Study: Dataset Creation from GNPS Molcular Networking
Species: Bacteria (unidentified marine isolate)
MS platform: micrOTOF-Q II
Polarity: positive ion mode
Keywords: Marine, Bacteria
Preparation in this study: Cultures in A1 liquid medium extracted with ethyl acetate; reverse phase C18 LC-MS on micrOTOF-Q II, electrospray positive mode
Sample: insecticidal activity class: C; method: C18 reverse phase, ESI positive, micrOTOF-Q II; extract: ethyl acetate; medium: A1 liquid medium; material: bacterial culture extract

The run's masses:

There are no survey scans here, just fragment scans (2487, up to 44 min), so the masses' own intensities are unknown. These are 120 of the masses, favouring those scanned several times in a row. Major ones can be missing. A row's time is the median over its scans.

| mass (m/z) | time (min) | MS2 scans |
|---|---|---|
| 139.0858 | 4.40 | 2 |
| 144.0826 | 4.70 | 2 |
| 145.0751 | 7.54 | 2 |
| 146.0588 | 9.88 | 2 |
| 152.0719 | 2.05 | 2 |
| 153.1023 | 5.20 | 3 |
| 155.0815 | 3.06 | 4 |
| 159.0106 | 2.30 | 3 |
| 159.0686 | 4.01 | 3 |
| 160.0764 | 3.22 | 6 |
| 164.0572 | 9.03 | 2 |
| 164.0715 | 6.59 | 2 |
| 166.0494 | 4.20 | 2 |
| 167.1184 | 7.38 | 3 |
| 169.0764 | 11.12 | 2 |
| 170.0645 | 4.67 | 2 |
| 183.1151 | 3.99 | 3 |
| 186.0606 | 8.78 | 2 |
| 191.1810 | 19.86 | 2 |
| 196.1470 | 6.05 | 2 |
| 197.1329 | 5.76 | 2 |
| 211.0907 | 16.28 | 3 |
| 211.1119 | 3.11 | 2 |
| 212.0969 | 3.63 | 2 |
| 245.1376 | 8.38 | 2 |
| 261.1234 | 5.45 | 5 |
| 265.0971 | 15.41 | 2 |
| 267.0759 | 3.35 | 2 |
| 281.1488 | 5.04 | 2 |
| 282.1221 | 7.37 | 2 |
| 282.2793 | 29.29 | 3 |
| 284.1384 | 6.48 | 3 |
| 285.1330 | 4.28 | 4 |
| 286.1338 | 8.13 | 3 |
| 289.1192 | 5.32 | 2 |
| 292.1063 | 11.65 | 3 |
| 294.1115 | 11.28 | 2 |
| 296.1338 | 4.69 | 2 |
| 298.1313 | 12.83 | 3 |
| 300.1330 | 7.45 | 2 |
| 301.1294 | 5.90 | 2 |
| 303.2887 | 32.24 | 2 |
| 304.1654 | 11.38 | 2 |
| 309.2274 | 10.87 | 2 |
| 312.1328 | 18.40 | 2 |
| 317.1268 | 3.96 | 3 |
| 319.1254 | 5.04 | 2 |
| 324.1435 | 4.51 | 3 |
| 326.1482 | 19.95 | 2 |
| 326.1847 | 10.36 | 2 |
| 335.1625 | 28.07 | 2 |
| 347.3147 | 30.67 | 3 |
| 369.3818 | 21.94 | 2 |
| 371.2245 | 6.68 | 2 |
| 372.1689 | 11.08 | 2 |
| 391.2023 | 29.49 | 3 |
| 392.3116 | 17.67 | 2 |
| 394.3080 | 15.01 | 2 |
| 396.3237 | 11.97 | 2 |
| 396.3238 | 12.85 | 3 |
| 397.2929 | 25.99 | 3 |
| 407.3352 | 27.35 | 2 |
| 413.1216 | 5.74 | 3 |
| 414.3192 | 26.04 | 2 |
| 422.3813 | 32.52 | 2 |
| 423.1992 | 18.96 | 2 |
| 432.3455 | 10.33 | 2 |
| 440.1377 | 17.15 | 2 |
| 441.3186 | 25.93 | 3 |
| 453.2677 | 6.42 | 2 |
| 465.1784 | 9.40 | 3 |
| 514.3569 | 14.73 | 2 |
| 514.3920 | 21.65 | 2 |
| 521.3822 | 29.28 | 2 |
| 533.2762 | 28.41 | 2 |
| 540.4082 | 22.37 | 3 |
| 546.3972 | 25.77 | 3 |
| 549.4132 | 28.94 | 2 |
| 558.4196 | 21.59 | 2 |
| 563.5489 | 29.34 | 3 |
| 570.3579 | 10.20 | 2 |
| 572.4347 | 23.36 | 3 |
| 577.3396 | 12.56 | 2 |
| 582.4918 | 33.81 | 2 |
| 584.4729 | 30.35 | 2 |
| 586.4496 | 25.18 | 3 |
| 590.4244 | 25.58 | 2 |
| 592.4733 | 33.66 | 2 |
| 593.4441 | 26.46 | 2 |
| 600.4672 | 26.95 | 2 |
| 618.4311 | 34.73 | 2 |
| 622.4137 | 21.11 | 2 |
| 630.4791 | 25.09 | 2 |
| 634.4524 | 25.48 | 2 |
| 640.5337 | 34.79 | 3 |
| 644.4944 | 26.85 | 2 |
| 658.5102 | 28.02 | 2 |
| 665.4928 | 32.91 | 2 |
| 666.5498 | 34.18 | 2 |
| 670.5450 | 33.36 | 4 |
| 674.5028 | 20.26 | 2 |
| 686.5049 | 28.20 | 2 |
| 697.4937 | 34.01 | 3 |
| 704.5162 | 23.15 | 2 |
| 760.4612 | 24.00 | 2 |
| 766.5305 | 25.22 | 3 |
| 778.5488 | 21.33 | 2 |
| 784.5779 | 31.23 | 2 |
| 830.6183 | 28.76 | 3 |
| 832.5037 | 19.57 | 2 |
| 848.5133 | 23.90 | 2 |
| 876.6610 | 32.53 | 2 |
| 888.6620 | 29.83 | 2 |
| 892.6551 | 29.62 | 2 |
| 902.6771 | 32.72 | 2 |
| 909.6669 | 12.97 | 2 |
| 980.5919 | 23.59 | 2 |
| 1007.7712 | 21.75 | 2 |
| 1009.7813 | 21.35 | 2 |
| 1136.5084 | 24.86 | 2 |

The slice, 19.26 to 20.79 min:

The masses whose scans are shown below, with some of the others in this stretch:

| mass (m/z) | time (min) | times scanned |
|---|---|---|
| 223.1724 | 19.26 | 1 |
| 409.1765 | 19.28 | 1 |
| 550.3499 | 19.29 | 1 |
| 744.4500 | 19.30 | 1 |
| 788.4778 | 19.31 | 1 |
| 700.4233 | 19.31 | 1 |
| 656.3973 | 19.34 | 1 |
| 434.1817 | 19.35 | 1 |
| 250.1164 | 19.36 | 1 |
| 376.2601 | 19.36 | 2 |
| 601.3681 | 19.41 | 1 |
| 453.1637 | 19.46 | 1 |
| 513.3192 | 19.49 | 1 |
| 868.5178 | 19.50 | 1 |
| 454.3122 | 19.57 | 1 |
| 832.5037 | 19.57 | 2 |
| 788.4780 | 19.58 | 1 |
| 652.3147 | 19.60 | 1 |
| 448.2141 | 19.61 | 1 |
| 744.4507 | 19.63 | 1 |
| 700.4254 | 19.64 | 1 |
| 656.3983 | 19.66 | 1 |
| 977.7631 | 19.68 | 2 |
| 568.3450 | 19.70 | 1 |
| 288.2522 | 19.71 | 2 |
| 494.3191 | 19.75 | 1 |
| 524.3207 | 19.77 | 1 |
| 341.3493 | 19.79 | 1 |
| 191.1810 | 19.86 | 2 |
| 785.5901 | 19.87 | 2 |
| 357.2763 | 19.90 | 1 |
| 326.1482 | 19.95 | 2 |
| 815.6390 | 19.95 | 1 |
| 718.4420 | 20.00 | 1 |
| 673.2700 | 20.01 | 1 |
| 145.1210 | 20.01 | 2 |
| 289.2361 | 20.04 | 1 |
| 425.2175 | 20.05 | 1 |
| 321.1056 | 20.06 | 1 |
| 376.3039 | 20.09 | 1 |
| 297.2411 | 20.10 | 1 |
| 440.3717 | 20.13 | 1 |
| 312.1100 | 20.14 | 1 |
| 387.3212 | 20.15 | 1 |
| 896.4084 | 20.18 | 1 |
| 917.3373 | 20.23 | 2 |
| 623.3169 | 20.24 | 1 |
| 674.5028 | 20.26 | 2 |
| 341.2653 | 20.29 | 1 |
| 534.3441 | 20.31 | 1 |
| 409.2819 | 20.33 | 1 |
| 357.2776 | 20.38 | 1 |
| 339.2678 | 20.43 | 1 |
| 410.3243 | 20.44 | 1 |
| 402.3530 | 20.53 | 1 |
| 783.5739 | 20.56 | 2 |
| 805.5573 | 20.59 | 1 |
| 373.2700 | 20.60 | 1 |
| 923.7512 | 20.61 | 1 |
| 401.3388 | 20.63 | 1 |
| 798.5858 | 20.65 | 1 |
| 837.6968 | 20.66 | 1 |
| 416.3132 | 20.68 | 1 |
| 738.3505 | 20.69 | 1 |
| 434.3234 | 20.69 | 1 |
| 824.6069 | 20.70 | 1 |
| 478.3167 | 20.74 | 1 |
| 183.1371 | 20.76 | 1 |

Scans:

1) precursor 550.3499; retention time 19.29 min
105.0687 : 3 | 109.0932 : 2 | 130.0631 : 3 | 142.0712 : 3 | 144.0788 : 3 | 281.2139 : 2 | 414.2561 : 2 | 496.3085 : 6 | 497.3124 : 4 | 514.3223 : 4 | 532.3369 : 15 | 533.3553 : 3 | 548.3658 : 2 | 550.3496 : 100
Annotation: Precursor loses H2O to 532.3369, 2 H2O to 514.3223. Formula candidates: C29H48N3O7+, score 0.31. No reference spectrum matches.

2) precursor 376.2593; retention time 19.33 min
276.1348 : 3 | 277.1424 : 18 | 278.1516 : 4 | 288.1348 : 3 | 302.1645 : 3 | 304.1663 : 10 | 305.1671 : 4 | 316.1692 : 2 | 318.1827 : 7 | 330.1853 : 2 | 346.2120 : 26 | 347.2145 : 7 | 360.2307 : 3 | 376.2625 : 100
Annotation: Formula candidates: C21H34N3O3+, score 0.19; C26H34NO+, score 0.09. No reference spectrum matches.

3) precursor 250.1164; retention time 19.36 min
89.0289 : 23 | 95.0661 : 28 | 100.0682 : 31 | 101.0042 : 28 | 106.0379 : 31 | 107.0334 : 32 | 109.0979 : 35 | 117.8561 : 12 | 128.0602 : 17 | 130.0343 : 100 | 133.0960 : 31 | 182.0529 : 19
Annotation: Precursor loses C5H8 to 182.0529, C2H8NO4P to 109.0979. No formula scored well. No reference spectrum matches.

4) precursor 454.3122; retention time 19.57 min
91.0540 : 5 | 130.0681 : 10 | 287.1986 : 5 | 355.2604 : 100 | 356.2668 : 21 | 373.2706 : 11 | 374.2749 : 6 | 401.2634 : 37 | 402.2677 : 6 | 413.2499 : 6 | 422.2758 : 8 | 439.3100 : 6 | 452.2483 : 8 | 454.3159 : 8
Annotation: Likely formula C25H40O6 ([M+NH4]+, ion C25H44NO6+). Likely class: Steroids and steroid derivatives.
Fragment ions: 454.3159: precursor | 401.2634: C25H37O4+ (loss of 2 H2O + NH3) | 373.2706: C24H37O3+ | 355.2604: C24H35O2+ | 91.0540: C7H7+
Chance of each structure for C25H40O6 [M+NH4]+: CC(CCC(=O)O)C1CCC2C3C(O)CC4CC(OC=O)CCC4(C)C3CC(O)C12C (in silico) 0.08 | CC(CC(C(=O)O)C(=O)O)C1CCC2C3CCC4CC(O)CCC4(C)C3CC(O)C12C 0.06 | none of these 0.86

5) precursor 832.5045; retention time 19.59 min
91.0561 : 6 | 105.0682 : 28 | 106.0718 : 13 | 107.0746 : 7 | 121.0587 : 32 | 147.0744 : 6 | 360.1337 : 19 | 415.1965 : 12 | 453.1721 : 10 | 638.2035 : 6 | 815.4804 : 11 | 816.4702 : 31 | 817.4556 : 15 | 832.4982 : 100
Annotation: Precursor loses NH3 to 815.4804. Fragments with one fitting formula: 147.0744 C5H11N2O3+. No formula scored well. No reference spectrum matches.

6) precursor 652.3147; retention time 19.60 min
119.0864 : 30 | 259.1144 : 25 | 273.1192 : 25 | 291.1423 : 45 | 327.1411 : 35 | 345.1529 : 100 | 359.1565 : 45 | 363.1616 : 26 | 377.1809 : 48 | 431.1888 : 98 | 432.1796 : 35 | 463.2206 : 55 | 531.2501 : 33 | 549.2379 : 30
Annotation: Formula candidates: C36H46NO10+, score 0.12. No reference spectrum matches.

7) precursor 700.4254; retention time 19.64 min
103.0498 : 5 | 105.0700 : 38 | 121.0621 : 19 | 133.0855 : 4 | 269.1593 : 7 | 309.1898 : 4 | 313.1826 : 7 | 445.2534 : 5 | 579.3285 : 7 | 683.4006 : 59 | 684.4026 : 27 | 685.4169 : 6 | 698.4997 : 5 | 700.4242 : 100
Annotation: Precursor loses NH3 to 683.4006. Formula candidates: C34H63NNaO12+, score 0.08. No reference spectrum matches.

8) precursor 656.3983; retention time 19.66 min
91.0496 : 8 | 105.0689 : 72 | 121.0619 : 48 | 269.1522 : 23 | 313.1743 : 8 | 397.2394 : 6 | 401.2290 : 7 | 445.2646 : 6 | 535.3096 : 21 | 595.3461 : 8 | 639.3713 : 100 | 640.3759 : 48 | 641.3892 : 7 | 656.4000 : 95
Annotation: Precursor loses NH3 to 639.3713. No formula scored well. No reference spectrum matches.

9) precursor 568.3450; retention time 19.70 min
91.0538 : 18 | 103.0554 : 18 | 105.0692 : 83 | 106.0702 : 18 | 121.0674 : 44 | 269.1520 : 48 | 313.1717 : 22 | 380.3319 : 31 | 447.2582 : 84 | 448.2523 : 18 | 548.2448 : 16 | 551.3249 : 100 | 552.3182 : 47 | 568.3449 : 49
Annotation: Formula candidates: C30H50NO9+, score 0.11. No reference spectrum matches.

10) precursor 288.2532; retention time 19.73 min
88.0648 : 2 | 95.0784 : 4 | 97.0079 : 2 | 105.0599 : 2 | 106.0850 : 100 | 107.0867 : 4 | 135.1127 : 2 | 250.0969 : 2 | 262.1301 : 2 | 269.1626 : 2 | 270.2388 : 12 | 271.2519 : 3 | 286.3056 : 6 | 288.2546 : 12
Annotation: [M+H]+ of C16H33NO3; a weak lead is Lauryl diethanolamide, CCCCCCCCCCCC(=O)N(CCO)CCO or something close to it. Likely class: Fatty Acyls.
Fragment ions: 288.2546: precursor | 270.2388: C16H32NO2+ (loss of H2O) | 106.0850: C4H12NO2+

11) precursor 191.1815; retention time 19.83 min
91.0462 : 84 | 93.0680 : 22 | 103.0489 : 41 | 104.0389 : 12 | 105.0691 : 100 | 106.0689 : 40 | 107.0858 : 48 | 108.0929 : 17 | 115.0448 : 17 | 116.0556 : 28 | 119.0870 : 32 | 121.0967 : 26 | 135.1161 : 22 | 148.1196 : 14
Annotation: Fragments with one fitting formula: 107.0858 C8H11+. No formula scored well. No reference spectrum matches.

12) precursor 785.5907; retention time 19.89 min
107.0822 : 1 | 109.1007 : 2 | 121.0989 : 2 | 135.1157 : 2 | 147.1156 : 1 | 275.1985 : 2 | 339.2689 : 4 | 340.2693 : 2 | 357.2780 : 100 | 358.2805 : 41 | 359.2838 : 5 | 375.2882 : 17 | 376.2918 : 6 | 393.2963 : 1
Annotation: Composition C48H81O8+; not identified further. Likely class: Steroids and steroid derivatives.
Fragment ions: 375.2882: C24H39O3+ | 357.2780: C24H37O2+

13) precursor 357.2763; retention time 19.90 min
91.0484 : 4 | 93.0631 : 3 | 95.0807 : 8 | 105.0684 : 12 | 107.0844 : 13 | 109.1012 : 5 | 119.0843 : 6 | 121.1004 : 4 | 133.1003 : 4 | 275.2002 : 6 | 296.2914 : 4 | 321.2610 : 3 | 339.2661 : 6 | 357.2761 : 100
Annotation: Best ion formula, uncertain: C24H37O2+.
Fragment ions: 357.2761: precursor | 339.2661: C24H35O+ (loss of H2O) | 275.2002: C18H27O2+ (loss of C6H10) | 133.1003: C10H13+ | 121.1004: C9H13+ | 119.0843: C9H11+ | 109.1012: C8H13+ | 107.0844: C8H11+ | 105.0684: C8H9+

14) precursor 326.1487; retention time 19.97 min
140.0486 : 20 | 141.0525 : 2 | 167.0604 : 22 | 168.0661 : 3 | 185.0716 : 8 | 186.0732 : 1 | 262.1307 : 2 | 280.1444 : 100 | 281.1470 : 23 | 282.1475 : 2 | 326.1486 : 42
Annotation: Likely formula C18H19N3O3 ([M+H]+, ion C18H20N3O3+).
Fragment ions: 326.1486: precursor | 280.1444: C17H18N3O+ (loss of CH2O2) | 185.0716: C11H9N2O+ | 167.0604: C11H7N2+ | 140.0486: C10H6N+
Chance of each structure for C18H19N3O3 [M+H]+: CC(C)CC(NC(=O)c1cc2c(cn1)[nH]c1ccccc12)C(=O)O 0.09 | CCC(C)C(NC(=O)c1cc2c(cn1)[nH]c1ccccc12)C(=O)O 0.05 | none of these 0.86

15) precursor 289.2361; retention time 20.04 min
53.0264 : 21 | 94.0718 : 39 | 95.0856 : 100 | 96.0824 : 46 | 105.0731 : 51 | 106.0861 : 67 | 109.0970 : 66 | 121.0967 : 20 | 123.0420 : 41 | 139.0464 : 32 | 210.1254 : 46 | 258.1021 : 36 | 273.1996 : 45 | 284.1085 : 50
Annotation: No formula scored well. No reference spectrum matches.

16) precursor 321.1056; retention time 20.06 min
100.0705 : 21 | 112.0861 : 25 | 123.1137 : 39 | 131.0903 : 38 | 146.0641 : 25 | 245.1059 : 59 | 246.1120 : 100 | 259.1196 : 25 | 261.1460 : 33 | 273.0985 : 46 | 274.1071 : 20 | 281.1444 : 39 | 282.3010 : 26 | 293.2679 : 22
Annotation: Precursor loses CH4S to 273.0985. Formula candidates: C19H17N2OS+, score 0.09. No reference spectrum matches.

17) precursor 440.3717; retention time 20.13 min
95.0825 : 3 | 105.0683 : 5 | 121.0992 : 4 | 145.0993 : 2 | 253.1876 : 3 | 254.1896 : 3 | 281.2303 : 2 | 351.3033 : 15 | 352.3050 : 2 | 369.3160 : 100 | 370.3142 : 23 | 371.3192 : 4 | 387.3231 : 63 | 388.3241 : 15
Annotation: [M+NH4]+ of C26H46O4; a weak lead is CC(CCC(C)(C)O)C1CCC2C3C(O)CC4CC(O)CCC4(C)C3CC(O)C12C or something close to it. Likely class: Steroids and steroid derivatives.
Fragment ions: 387.3231: C26H43O2+ (loss of 2 H2O + NH3) | 369.3160: C26H41O+ | 351.3033: C26H39+ | 105.0683: C8H9+
Chance of each structure for C26H46O4 [M+NH4]+: CC(CCC(C)(C)O)C1CCC2C3C(O)CC4CC(O)CCC4(C)C3CC(O)C12C 0.23 | CCC(O)CCC(C)C1CCC2C3C(O)CC4CC(O)CCC4(C)C3CC(O)C12C 0.10 | none of these 0.67

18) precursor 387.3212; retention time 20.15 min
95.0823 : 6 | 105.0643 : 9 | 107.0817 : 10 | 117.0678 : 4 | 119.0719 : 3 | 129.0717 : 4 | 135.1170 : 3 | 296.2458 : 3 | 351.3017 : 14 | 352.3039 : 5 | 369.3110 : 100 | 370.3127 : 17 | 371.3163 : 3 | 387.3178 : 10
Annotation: Elutes with scan 17, and together they fit one molecule, C26H46O4, as [M+NH4]+ there and [M+H-2H2O]+ here. Going by this scan only: Best ion formula, uncertain: C21H43N2O4+.
Fragment ions: 387.3178: precursor | 369.3110: C21H41N2O3+ (loss of H2O) | 351.3017: C21H39N2O2+ (loss of 2 H2O) | 117.0678: C9H9+ | 107.0817: C3H11N2O2+ | 105.0643: C3H9N2O2+

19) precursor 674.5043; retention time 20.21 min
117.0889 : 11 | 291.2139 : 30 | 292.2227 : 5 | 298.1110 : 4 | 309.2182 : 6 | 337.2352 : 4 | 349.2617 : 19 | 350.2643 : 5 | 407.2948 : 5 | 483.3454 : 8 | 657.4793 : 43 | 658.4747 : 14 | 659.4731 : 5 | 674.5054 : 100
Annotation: Precursor loses NH3 to 657.4793. Formula candidates: C39H68N3O6+, score 0.13. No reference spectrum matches.

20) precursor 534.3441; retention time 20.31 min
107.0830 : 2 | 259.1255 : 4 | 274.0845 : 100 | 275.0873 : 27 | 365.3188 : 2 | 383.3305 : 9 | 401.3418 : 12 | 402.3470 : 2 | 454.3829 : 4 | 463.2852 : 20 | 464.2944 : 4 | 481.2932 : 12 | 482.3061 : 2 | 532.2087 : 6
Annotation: Formula candidates: C27H52NO7S+, score 0.13. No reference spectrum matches.

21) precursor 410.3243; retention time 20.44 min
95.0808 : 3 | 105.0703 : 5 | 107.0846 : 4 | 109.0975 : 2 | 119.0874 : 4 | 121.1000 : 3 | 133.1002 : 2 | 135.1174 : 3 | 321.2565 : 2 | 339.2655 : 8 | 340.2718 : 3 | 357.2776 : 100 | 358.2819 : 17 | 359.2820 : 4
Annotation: Level 3: C24H40O4 | [M+NH4]+ | Deoxycholic acid or isomer | CC(CCC(=O)O)C1CCC2C3CCC4CC(O)CCC4(C)C3CC(O)C12C Ambiguous: ChenoDeoxyCholic acid (CC(CCC(=O)O)C1CCC2C3C(O)CC4CC(O)CCC4(C)C3CCC12C) fits too.
Fragment ions: 357.2776: C24H37O2+ (loss of 2 H2O + NH3) | 339.2655: C24H35O+ | 321.2565: C24H33+ | 135.1174: C10H15+ | 133.1002: C10H13+ | 121.1000: C9H13+ | 107.0846: C8H11+ | 105.0703: C8H9+

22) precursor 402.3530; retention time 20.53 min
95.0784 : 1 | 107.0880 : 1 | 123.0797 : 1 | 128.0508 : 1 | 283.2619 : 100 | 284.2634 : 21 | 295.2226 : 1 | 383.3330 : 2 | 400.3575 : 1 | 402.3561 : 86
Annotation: Likely 2-hexadecanoyloxyethyl-bis(2-hydroxyethyl)-methylazanium, CCCCCCCCCCCCCCCC(=O)OCC[N+](C)(CCO)CCO or a close isomer (C23H48NO4, [M]+).
Fragment ions: 402.3561: precursor | 283.2619: C18H35O2+

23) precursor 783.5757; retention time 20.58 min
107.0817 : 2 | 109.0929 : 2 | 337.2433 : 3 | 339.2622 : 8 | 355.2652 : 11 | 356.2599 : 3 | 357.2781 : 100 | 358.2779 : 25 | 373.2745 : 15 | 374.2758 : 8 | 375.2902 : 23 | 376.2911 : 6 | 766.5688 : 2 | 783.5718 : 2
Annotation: [M+H]+ of C48H78O8; a weak lead is CC(CCC(=O)O)C1CCC2C3C(O)CC4CC(OC(=O)CCC(C)C5CCC6C7C(O)CC8CC(O)CCC8(C)C7CC(O)C56C)CCC4(C)C3CCC12C or something close to it.
Fragment ions: 783.5718: precursor | 375.2902: C24H39O3+ | 373.2745: C24H37O3+ | 357.2781: C24H37O2+ | 355.2652: C24H35O2+
Chance of each structure for C48H78O8 [M+H]+: CC(CCC(=O)O)C1CCC2C3C(O)CC4CC(OC(=O)CCC(C)C5CCC6C7C(O)CC8CC(O)CCC8(C)C7CC(O)C56C)CCC4(C)C3CCC12C 0.38 | CC(CCC(=O)OC1CCC2(C)C(C1)CC(O)C1C2CC(O)C2(C)C(C(C)CCC(=O)O)CCC12)C1CCC2C3CCC4CC(O)CCC4(C)C3CC(O)C12C 0.10 | CC(CCC(=O)OC1CCC2(C)C(C1)CC(O)C1C2CC(O)C2(C)C(C(C)CCC(=O)O)CCC12)C1CCC2C3C(O)CC4CC(O)CCC4(C)C3CCC12C 0.07 | none of these 0.45

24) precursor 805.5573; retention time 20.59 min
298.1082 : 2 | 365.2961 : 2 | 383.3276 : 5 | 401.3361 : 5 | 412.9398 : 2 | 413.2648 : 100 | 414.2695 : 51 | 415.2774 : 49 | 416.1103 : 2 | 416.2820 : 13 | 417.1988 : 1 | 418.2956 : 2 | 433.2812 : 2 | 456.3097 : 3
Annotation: Appears at about the same time as scan 23, and the two masses fit one molecule, C48H78O8, as [M+H]+ there and [M+Na]+ here. That would make the ion C48H78NaO8+.

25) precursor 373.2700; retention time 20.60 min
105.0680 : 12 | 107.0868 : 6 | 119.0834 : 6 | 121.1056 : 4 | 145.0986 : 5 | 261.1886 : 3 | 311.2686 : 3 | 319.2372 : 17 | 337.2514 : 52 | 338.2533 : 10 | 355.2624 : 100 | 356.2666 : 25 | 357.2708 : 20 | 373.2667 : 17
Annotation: Best ion formula, uncertain: C24H37O3+. This scan alone may not settle the call.
Fragment ions: 355.2624: C24H35O2+ (loss of H2O) | 337.2514: C24H33O+ (loss of 2 H2O) | 319.2372: C24H31+ (loss of 3 H2O) | 145.0986: C11H13+ | 119.0834: C9H11+ | 107.0868: C8H11+ | 105.0680: C8H9+

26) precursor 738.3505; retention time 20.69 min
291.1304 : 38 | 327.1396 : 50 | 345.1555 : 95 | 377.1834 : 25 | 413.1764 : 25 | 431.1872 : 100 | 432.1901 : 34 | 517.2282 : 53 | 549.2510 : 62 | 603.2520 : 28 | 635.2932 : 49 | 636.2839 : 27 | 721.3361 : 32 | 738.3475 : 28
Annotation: Formula candidates: C40H52NO12+, score 0.14. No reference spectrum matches.

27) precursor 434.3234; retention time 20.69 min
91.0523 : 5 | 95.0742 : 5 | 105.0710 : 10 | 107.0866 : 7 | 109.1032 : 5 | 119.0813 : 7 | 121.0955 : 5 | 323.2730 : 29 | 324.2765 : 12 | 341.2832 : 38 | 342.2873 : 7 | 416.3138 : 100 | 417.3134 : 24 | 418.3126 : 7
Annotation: Level 3: C26H43NO4 | [M+H]+ | Glycolithocholic acid or isomer | O=C(CCC(C)C1CCC2C3CCC4CC(O)CCC4(C)C3CCC12C)NCC(=O)O.
Fragment ions: 416.3138: C26H42NO3+ (loss of H2O) | 341.2832: C24H37O+ (loss of C2H7NO3) | 323.2730: C24H35+

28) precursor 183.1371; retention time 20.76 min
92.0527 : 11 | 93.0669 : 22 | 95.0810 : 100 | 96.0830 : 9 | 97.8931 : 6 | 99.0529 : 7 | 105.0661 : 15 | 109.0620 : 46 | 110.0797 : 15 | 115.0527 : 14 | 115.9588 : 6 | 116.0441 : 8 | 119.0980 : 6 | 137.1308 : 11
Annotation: Best ion formula, uncertain: C11H19O2+. Much of the strong signal is not assigned to this ion.

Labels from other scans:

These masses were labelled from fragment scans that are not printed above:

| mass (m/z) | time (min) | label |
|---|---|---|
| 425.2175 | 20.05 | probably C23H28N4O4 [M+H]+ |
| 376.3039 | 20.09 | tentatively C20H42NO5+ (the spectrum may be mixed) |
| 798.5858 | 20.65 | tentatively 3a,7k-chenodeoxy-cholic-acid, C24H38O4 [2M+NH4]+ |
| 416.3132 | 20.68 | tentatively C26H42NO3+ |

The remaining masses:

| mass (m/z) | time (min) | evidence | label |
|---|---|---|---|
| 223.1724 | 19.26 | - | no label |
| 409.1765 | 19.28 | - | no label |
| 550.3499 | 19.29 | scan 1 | no label |
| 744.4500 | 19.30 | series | likely a PEG-type polymer or detergent, in a series 44.026 Da apart in neutral mass |
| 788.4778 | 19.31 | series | likely a PEG-type polymer or detergent, in a series 44.026 Da apart in neutral mass |
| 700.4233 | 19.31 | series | likely a PEG-type polymer or detergent, in a series 44.026 Da apart in neutral mass |
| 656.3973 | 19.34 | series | likely a PEG-type polymer or detergent, in a series 44.026 Da apart in neutral mass |
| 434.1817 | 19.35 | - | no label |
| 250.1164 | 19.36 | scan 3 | no label |
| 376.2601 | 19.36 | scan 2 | no label |
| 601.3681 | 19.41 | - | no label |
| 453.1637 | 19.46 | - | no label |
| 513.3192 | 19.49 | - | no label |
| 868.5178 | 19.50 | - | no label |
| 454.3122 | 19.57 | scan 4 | probably C25H40O6 [M+NH4]+ |
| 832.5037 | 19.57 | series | likely a PEG-type polymer or detergent, in a series 44.026 Da apart in neutral mass |
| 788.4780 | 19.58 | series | likely a PEG-type polymer or detergent, in a series 44.026 Da apart in neutral mass |
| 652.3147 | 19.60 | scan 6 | no label |
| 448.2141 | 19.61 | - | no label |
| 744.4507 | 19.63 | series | likely a PEG-type polymer or detergent, in a series 44.026 Da apart in neutral mass |
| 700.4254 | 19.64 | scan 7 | no label |
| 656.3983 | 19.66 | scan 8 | no label |
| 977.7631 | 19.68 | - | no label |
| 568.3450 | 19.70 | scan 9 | no label |
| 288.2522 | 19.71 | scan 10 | tentatively Lauryl diethanolamide or an isomer, C16H33NO3 [M+H]+, usually a lab contaminant |
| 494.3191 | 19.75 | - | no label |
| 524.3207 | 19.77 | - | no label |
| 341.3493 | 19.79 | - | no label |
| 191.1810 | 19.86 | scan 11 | no label |
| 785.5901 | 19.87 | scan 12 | C48H81O8+ |
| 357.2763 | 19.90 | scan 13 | tentatively C24H37O2+ |
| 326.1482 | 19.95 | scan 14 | probably C18H19N3O3 [M+H]+ |
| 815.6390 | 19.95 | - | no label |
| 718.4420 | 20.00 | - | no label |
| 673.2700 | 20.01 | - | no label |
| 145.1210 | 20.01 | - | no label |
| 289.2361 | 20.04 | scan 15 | no label |
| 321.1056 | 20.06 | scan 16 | no label |
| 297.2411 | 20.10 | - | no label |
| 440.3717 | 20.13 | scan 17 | tentatively CC(CCC(C)(C)O)C1CCC2C3C(O)CC4CC(O)CCC4(C)C3CC(O)C12C or an isomer, C26H46O4 [M+NH4]+ |
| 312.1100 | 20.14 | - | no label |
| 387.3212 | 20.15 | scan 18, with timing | tentatively C21H43N2O4+, though it may just be [M+H-2H2O]+ of the molecule that gives 440.3717 (C26H46O4) |
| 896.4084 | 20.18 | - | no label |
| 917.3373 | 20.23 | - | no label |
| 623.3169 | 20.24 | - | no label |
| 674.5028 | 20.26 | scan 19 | no label |
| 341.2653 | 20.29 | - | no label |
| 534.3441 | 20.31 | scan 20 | no label |
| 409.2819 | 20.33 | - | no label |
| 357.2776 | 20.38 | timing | probably [M+H-2H2O]+ of the molecule that gives 410.3243 (tentatively Deoxycholic acid or an isomer) |
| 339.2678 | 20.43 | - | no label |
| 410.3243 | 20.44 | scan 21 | tentatively Deoxycholic acid or an isomer, C24H40O4 [M+NH4]+ |
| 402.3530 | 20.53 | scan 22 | likely 2-hexadecanoyloxyethyl-bis(2-hydroxyethyl)-methylazanium or an isomer, C23H48NO4 [M]+, usually a lab contaminant |
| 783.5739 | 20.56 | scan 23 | tentatively CC(CCC(=O)O)C1CCC2C3C(O)CC4CC(OC(=O)CCC(C)C5CCC6C7C(O)CC8CC(O)CCC8(C)C7CC(O)C56C)CCC4(C)C3CCC12C or an isomer, C48H78O8 [M+H]+ |
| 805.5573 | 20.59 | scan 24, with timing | probably [M+Na]+ of the molecule that gives 783.5739 (C48H78O8) |
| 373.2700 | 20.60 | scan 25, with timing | probably [M+H-H2O]+ of the molecule that gives 798.5858 (tentatively 3a,7k-chenodeoxy-cholic-acid) |
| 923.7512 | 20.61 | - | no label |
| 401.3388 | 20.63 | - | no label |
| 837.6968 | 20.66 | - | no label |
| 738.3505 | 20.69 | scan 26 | no label |
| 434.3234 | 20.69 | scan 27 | tentatively Glycolithocholic acid or an isomer, C26H43NO4 [M+H]+ |
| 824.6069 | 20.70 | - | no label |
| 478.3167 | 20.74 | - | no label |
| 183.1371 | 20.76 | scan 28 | tentatively C11H19O2+ (the spectrum may be mixed) |

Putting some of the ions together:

- At 20.44 min, 2 masses probably come from one molecule, tentatively Deoxycholic acid or an isomer (C24H40O4): 410.3243 [M+NH4]+ and 357.2776 [M+H-2H2O]+.
- At 20.56 min, 2 masses probably come from one molecule, tentatively CC(CCC(=O)O)C1CCC2C3C(O)CC4CC(OC(=O)CCC(C)C5CCC6C7C(O)CC8CC(O)CCC8(C)C7CC(O)C56C)CCC4(C)C3CCC12C or an isomer (C48H78O8): 783.5739 [M+H]+ and 805.5573 [M+Na]+.
- At 20.65 min, 2 masses probably come from one molecule, tentatively 3a,7k-chenodeoxy-cholic-acid (C24H38O4): 798.5858 [2M+NH4]+ and 373.2700 [M+H-H2O]+.